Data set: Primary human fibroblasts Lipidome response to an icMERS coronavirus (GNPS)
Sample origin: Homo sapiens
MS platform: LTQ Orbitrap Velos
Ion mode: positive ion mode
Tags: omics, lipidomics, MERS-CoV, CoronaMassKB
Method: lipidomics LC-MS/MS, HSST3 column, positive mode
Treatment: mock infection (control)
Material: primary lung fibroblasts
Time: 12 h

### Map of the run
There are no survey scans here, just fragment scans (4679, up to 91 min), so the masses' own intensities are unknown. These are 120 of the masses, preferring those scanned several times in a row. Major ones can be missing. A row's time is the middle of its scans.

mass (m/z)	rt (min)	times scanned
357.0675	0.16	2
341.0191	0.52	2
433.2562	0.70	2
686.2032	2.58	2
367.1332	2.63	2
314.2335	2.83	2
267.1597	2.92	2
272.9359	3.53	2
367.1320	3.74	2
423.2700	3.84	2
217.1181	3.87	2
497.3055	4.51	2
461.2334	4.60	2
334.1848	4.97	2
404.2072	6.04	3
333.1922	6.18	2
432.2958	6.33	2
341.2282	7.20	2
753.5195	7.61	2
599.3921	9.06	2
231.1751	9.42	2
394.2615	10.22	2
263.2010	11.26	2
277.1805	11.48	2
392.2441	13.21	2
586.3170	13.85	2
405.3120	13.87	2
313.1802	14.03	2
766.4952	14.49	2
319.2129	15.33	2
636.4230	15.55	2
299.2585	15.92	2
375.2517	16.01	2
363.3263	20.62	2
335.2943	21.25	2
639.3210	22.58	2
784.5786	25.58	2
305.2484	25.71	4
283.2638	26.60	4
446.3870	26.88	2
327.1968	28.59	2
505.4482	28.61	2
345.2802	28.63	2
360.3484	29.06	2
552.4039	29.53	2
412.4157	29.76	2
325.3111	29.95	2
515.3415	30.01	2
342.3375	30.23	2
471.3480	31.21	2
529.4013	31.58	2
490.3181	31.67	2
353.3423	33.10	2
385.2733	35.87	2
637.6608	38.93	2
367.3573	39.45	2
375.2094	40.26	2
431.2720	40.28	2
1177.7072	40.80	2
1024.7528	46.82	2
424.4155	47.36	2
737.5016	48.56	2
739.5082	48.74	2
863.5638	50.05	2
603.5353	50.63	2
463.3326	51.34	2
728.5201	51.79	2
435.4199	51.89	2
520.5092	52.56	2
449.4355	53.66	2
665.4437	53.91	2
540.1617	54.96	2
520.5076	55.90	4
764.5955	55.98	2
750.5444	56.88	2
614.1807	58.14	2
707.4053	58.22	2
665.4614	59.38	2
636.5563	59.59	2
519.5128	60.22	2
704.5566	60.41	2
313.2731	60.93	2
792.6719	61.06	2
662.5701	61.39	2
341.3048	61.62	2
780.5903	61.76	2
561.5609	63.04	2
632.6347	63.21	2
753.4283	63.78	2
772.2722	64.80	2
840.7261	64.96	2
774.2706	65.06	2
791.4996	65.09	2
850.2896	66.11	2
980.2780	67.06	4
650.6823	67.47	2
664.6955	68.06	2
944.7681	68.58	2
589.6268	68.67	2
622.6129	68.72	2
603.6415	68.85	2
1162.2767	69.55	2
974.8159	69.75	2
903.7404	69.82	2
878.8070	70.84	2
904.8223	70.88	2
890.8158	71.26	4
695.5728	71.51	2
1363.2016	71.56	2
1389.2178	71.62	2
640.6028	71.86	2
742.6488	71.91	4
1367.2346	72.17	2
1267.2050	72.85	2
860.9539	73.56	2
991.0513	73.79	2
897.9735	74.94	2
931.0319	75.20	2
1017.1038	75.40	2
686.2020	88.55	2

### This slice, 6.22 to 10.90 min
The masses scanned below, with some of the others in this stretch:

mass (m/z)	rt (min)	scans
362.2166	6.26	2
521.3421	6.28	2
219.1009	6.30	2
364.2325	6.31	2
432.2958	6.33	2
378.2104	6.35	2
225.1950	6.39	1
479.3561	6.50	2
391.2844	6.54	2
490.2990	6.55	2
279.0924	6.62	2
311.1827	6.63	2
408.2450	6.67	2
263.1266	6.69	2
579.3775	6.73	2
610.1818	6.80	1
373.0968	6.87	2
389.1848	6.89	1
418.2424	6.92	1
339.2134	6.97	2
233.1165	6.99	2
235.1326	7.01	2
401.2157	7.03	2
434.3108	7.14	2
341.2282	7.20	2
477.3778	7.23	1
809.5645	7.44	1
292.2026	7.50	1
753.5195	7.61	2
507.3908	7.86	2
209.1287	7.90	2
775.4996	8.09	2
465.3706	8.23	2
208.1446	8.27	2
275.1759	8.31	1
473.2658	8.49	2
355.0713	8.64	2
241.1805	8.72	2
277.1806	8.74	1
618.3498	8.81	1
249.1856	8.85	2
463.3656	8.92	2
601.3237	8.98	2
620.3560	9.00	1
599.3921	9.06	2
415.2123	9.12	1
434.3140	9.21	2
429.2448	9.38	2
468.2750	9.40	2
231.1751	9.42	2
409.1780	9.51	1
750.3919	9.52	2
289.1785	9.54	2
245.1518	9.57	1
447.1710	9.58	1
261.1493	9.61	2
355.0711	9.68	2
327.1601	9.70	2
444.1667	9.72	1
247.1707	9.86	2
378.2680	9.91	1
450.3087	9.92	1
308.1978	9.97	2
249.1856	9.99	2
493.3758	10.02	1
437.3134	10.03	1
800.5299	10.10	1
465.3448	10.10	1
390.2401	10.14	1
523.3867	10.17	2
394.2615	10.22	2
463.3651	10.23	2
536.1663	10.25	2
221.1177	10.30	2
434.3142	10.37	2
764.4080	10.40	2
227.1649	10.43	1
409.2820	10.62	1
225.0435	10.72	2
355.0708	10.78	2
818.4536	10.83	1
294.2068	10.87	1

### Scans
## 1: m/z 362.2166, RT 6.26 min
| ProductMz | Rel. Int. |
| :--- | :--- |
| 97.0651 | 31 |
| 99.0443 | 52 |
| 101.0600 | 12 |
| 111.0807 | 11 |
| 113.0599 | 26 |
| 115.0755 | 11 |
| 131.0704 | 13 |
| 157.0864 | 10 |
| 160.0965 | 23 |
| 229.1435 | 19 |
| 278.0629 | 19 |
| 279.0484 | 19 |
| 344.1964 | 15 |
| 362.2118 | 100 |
Tentative composition C17H32NO7+. A better scan would help confirm this. Estimated probability 0.84.
Fragment ions: 229.1435: C12H21O4+; 160.0965: C7H14NO3+; 157.0864: C8H13O3+; 131.0704: C6H11O3+; 115.0755: C6H11O2+; 113.0599: C6H9O2+; 111.0807: C7H11O+; 101.0600: C5H9O2+; 99.0443: C5H7O2+; 97.0651: C6H9O+

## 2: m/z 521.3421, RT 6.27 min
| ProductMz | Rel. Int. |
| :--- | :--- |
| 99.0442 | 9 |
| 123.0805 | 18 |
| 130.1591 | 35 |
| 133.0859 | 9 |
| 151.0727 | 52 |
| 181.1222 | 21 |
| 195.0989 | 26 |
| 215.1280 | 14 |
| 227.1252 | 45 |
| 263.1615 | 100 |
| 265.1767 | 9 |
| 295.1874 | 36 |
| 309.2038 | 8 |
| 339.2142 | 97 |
Low-mass fragments fit 130.1591 C8H20N+.

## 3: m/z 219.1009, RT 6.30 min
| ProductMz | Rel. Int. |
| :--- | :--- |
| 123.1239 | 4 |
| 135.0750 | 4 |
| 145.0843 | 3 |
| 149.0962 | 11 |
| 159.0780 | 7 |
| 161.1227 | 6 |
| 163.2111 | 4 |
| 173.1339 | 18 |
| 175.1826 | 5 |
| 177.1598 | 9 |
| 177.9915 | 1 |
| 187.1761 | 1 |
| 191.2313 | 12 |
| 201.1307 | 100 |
Ion formula C13H15O3+; adduct and structure open. A better scan would help confirm this. Some main peaks are unassigned, so the spectrum may be mixed.

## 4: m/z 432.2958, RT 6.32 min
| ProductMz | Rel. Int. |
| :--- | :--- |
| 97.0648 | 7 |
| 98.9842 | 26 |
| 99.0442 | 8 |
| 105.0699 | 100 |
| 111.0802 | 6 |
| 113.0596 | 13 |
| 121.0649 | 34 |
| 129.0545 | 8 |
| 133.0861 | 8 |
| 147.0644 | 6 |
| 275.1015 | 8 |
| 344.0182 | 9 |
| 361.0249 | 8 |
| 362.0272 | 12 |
Candidate ion formulas, none certain: C22H42NO7+, score 0.24. Low-mass fragments fit 105.0699 C8H9+.

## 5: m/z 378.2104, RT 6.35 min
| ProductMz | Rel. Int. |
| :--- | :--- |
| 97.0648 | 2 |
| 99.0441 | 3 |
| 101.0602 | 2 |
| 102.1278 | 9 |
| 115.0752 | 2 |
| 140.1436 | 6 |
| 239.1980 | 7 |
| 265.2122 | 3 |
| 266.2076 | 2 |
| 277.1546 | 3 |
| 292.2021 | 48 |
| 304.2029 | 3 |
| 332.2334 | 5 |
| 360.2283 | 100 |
Low-mass fragments fit 140.1436 C9H18N+, 102.1278 C6H16N+.

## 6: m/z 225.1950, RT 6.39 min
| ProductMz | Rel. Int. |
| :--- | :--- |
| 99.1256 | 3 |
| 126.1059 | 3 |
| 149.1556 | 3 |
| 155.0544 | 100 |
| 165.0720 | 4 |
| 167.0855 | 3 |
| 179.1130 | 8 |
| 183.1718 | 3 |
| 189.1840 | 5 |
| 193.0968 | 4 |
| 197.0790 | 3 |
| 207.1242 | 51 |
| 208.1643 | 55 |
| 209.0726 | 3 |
Tentative composition C13H25N2O+. A better scan would help confirm this. Some main peaks are unassigned, so the spectrum may be mixed.

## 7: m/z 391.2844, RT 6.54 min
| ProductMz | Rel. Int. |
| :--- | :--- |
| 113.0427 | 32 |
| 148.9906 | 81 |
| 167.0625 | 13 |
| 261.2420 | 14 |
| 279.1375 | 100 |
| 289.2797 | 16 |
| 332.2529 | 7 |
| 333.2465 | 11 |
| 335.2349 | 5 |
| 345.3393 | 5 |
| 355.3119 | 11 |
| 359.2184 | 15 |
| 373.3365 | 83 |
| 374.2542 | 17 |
Tentative composition C24H39O4+. A better scan would help confirm this. Some main peaks are unassigned, so the spectrum may be mixed.

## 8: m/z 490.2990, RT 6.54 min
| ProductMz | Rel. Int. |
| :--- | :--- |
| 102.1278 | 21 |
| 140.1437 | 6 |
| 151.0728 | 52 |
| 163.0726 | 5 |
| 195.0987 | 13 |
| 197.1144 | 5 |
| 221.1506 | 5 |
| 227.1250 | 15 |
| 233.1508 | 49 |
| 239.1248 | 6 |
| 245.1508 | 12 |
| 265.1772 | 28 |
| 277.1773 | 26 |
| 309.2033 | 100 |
Low-mass fragments fit 140.1437 C9H18N+, 102.1278 C6H16N+.

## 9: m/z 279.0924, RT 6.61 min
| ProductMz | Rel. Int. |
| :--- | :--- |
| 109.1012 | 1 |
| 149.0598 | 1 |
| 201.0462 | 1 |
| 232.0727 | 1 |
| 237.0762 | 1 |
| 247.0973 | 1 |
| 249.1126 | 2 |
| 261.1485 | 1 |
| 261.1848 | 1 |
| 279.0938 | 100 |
Reads as calcium adduct ion (CaC10H22NO3Cl+). Estimated probability 0.51.

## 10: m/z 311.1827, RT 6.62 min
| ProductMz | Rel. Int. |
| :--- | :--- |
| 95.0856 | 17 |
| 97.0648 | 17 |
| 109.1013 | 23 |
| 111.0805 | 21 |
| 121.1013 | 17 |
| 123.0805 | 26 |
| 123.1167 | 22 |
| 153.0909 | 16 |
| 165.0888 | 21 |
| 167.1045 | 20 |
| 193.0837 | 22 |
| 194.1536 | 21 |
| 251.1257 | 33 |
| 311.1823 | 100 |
Low-mass fragments fit 123.1167 C9H15+, 121.1013 C9H13+, 109.1013 C8H13+, 95.0856 C7H11+.

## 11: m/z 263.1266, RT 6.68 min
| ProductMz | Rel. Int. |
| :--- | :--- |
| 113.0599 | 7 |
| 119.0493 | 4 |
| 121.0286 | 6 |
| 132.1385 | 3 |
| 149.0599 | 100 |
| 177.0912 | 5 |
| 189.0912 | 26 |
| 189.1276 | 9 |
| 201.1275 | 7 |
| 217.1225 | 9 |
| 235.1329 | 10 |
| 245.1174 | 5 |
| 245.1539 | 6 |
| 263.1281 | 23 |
Likely formula C15H18O4 ([M+H]+, ion C15H19O4+). Estimated probability 0.70.
Fragment ions: 263.1281: precursor; 245.1174: C15H17O3+ (loss of H2O); 235.1329: C14H19O3+ (loss of CO); 217.1225: C14H17O2+ (loss of CH2O2); 201.1275: C14H17O+ (loss of CH2O3); 189.1276: C13H17O+ (loss of C2H2O3); 189.0912: C12H13O2+ (loss of C3H6O2); 177.0912: C11H13O2+ (loss of C4H6O2); 149.0599: C9H9O2+; 121.0286: C7H5O2+; 113.0599: C6H9O2+

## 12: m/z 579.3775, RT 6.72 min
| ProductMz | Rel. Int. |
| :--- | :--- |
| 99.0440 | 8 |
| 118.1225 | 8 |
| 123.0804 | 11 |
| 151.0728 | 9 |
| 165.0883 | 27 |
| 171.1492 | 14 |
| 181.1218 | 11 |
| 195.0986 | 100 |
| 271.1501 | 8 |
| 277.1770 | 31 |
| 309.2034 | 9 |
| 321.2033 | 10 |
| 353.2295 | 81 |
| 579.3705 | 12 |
Low-mass fragments fit 118.1225 C6H16NO+.

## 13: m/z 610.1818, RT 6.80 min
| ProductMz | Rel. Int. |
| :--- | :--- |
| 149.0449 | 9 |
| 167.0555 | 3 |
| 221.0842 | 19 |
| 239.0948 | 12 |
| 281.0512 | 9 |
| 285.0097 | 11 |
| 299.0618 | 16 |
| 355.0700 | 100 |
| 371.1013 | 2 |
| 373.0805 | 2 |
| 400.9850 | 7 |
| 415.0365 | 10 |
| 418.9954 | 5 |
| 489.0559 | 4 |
Likely siloxane background ion. A better scan would help confirm this. Estimated probability 0.91.

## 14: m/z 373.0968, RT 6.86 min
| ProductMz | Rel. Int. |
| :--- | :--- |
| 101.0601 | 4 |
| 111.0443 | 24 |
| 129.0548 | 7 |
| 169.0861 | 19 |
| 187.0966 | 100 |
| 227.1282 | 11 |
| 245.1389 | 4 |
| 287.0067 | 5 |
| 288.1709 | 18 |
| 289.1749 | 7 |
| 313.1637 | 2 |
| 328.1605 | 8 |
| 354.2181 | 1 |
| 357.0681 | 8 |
Candidate ion formulas, none certain: C17H17N4O4S+, score 0.36.

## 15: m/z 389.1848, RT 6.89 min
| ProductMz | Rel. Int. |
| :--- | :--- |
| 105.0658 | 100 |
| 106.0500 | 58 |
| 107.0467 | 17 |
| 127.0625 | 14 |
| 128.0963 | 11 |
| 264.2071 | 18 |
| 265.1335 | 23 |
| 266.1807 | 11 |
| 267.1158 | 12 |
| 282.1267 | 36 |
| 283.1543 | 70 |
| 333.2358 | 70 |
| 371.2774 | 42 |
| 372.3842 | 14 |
Low-mass fragments fit 106.0500 C3H8NO3+, 105.0658 C3H9N2O2+.

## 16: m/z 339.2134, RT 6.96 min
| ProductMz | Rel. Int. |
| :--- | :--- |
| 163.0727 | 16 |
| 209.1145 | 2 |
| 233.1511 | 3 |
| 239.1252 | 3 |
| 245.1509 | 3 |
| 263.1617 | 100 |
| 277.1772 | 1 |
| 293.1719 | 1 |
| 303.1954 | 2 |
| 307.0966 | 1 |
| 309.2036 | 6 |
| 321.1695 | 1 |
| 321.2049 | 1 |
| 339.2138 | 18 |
Candidate ion formulas, none certain: C14H31N2O7+, score 0.19; C17H32NaO5+, score 0.11.

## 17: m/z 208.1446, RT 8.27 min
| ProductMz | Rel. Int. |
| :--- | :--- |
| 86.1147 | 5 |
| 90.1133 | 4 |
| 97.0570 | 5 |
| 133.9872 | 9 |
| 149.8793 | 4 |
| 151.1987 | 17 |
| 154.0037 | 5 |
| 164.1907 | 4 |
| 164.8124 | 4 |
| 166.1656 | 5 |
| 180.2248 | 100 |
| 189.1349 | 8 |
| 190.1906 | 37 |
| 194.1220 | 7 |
Ion formula C11H18N3O+; adduct and structure open. A better scan would help confirm this. Some main peaks are unassigned, so the spectrum may be mixed.

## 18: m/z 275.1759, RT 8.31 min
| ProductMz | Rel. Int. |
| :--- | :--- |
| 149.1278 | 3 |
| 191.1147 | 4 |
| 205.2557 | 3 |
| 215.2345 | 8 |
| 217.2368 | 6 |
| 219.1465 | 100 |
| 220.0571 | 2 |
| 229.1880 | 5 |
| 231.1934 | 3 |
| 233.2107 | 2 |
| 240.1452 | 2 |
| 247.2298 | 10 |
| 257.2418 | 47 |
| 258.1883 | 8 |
Tentative composition C16H23N2O2+. A better scan would help confirm this.

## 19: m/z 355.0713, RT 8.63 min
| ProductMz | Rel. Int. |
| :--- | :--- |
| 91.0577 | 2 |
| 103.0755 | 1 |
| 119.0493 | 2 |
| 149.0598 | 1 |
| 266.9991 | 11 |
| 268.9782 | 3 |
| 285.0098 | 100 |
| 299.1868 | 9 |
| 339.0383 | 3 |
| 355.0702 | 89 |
Likely siloxane background ion. Estimated probability 0.95.

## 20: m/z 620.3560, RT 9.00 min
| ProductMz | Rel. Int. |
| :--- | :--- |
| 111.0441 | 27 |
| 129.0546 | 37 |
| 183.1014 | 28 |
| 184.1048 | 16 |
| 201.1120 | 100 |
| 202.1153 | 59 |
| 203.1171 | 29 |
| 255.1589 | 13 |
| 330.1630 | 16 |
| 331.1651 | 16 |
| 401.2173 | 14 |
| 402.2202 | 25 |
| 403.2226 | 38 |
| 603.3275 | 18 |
Tentative composition C30H52NO12+. What was isolated is the M+2 isotope of that ion. Estimated probability 0.74.

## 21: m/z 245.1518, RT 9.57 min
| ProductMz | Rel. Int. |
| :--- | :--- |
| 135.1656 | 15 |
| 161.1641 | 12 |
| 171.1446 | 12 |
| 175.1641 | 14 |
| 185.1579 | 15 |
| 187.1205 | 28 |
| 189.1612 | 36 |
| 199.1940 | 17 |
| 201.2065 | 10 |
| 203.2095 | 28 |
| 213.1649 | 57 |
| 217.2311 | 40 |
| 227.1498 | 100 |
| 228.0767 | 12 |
Unknown.

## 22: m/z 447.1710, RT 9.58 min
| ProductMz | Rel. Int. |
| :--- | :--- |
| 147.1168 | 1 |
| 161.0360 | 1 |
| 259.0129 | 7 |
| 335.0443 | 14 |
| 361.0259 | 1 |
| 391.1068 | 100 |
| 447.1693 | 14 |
Candidate ion formulas, none certain: C29H23N2O3+, score 0.25. Mass differences fit C4H8 to 391.1068.

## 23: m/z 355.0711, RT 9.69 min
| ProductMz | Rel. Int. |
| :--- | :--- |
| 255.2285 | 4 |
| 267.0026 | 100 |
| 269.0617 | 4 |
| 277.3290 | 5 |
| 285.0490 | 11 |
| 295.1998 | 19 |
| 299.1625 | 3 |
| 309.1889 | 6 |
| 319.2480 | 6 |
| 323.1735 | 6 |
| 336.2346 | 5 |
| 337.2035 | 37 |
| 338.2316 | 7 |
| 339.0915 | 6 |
Likely siloxane background ion. A better scan would help confirm this. Estimated probability 0.93.

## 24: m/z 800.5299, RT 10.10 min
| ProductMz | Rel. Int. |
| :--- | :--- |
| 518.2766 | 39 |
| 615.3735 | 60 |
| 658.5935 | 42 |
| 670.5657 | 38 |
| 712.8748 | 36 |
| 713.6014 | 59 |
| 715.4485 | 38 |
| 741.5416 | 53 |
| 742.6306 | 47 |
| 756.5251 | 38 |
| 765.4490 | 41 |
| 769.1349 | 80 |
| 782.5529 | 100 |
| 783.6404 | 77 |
Tentative composition C42H70N7O8+. This ion alone may not settle the call. Some main peaks are unassigned, so the spectrum may be mixed.

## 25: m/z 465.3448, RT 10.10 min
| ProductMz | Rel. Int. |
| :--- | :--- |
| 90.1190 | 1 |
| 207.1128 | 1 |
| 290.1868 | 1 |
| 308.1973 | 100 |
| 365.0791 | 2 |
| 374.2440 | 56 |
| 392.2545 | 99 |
Candidate ion formulas, none certain: C25H45N4O4+, score 0.10.

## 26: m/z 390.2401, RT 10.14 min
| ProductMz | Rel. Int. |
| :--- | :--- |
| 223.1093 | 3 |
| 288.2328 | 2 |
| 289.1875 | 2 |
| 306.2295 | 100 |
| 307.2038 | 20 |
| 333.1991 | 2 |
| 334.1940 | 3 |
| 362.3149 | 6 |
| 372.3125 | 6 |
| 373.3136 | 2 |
Candidate ion formulas, none certain: C19H37NO5P+, score 0.16.

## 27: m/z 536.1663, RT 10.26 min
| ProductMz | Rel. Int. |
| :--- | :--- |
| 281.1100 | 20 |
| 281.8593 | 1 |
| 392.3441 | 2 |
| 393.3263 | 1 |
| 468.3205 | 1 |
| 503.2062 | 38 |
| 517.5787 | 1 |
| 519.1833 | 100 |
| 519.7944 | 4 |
Likely siloxane background ion. A better scan would help confirm this. Estimated probability 0.93.

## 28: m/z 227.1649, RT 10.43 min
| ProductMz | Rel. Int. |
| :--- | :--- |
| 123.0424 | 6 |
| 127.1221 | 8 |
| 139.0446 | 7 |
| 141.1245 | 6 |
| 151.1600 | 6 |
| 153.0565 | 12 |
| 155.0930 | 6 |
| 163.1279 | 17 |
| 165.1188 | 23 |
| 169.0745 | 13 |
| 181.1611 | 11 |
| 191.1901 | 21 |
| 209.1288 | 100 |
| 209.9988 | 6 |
Tentative composition C13H23O3+. A better scan would help confirm this. Some main peaks are unassigned, so the spectrum may be mixed.

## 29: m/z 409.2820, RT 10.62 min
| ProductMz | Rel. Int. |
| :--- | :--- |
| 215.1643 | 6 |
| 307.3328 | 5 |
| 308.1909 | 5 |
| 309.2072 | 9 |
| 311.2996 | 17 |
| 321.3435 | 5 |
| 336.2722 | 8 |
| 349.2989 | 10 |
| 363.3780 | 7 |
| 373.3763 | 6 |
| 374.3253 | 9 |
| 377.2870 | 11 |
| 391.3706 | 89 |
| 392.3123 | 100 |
Tentative composition C21H37N4O4+. This ion alone may not settle the call. Some main peaks are unassigned, so the spectrum may be mixed.

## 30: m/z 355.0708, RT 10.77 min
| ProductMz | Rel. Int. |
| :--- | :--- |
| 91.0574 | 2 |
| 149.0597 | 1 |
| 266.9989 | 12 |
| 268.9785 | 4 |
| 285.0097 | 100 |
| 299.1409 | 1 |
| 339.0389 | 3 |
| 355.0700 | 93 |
Likely siloxane background ion. Estimated probability 0.95.

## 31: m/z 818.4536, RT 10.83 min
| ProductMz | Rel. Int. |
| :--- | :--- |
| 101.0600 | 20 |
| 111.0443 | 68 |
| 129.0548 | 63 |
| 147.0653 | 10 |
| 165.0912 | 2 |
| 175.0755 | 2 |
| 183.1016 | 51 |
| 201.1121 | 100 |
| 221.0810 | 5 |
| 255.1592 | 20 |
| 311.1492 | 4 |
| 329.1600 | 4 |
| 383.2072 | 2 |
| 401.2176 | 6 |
[M+NH4]+ of C40H64O16; best candidate, uncertain: O=C1CCCCC(=O)OCCCCOC(=O)CCCCC(=O)OCCCCOC(=O)CCCCC(=O)OCCCCOC(=O)CCCCC(=O)OCCCCO1. Estimated probability 0.61.
Possible structures for C40H64O16 [M+NH4]+ (probability): O=C1CCCCC(=O)OCCCCOC(=O)CCCCC(=O)OCCCCOC(=O)CCCCC(=O)OCCCCOC(=O)CCCCC(=O)OCCCCO1 0.61; not listed 0.39
Fragment ions: 401.2176: C20H33O8+; 329.1600: C16H25O7+; 255.1592: C14H23O4+; 221.0810: C12H13O4+; 201.1121: C10H17O4+; 183.1016: C10H15O3+; 147.0653: C6H11O4+; 129.0548: C6H9O3+; 111.0443: C6H7O2+; 101.0600: C5H9O2+

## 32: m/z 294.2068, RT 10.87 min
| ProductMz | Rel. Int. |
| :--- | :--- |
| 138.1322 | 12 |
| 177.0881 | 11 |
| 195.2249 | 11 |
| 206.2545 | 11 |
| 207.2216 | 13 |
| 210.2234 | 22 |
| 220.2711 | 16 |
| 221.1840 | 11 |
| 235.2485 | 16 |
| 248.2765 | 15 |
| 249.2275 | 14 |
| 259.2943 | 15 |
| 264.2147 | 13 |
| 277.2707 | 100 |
Tentative composition C17H28NO3+. Some main peaks are unassigned, so the spectrum may be mixed.

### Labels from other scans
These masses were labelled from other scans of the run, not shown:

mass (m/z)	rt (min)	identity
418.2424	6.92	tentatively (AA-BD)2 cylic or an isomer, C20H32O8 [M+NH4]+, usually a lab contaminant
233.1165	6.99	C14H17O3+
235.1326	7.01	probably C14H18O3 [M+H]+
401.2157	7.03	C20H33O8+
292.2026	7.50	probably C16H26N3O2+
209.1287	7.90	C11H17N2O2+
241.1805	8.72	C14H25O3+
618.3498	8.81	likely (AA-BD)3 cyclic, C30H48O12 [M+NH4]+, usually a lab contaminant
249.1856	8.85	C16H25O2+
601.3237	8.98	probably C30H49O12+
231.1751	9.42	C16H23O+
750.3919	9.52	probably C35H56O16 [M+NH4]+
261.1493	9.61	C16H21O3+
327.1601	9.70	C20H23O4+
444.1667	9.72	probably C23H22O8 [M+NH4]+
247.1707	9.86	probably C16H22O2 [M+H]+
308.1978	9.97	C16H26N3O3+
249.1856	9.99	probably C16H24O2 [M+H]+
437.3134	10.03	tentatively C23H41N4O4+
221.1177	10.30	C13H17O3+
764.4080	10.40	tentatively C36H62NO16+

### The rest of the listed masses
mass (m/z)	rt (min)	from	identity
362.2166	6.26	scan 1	tentatively C17H32NO7+
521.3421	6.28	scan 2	unknown
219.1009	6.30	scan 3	probably C13H15O3+ (the spectrum may be mixed)
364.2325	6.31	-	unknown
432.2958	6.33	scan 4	unknown
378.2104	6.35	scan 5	unknown
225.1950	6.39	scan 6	tentatively C13H25N2O+ (the spectrum may be mixed)
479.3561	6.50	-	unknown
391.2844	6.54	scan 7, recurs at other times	tentatively C24H39O4+ (the spectrum may be mixed) (perhaps background, or a peak's tail)
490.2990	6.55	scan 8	unknown
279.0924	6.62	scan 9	probably a calcium adduct ion
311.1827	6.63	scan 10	unknown
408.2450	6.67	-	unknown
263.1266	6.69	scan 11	probably C15H18O4 [M+H]+
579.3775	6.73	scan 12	unknown
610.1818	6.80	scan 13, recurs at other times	probably a siloxane background ion (perhaps background, or a peak's tail)
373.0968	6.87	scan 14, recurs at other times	unknown (perhaps background, or a peak's tail)
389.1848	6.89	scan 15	unknown
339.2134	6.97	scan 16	unknown
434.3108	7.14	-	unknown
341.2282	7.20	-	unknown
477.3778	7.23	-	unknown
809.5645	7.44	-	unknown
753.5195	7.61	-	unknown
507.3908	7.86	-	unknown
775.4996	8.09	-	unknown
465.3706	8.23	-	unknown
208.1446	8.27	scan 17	probably C11H18N3O+ (the spectrum may be mixed)
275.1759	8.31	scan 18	tentatively C16H23N2O2+
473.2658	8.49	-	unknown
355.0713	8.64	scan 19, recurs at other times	probably a siloxane background ion (perhaps background, or a peak's tail)
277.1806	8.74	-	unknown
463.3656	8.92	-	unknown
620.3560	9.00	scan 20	perhaps an isotope peak of C30H52NO12+
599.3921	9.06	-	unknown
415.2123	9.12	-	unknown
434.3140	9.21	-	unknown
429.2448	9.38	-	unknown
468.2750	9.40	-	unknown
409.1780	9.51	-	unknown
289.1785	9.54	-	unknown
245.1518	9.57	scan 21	unknown
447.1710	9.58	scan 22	unknown
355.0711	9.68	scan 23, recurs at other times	probably a siloxane background ion (perhaps background, or a peak's tail)
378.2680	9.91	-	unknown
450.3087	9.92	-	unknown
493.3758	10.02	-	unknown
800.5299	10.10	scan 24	tentatively C42H70N7O8+ (the spectrum may be mixed)
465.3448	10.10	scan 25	unknown
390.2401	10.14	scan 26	unknown
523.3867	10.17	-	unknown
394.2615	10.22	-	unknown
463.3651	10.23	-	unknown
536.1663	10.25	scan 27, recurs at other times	probably a siloxane background ion (perhaps background, or a peak's tail)
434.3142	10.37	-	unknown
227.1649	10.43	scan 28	tentatively C13H23O3+ (the spectrum may be mixed)
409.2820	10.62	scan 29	tentatively C21H37N4O4+ (the spectrum may be mixed)
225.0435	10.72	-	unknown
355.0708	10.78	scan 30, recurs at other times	probably a siloxane background ion (perhaps background, or a peak's tail)
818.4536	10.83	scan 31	tentatively O=C1CCCCC(=O)OCCCCOC(=O)CCCCC(=O)OCCCCOC(=O)CCCCC(=O)OCCCCOC(=O)CCCCC(=O)OCCCCO1, C40H64O16 [M+NH4]+, usually a lab contaminant
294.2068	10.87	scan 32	tentatively C17H28NO3+ (the spectrum may be mixed)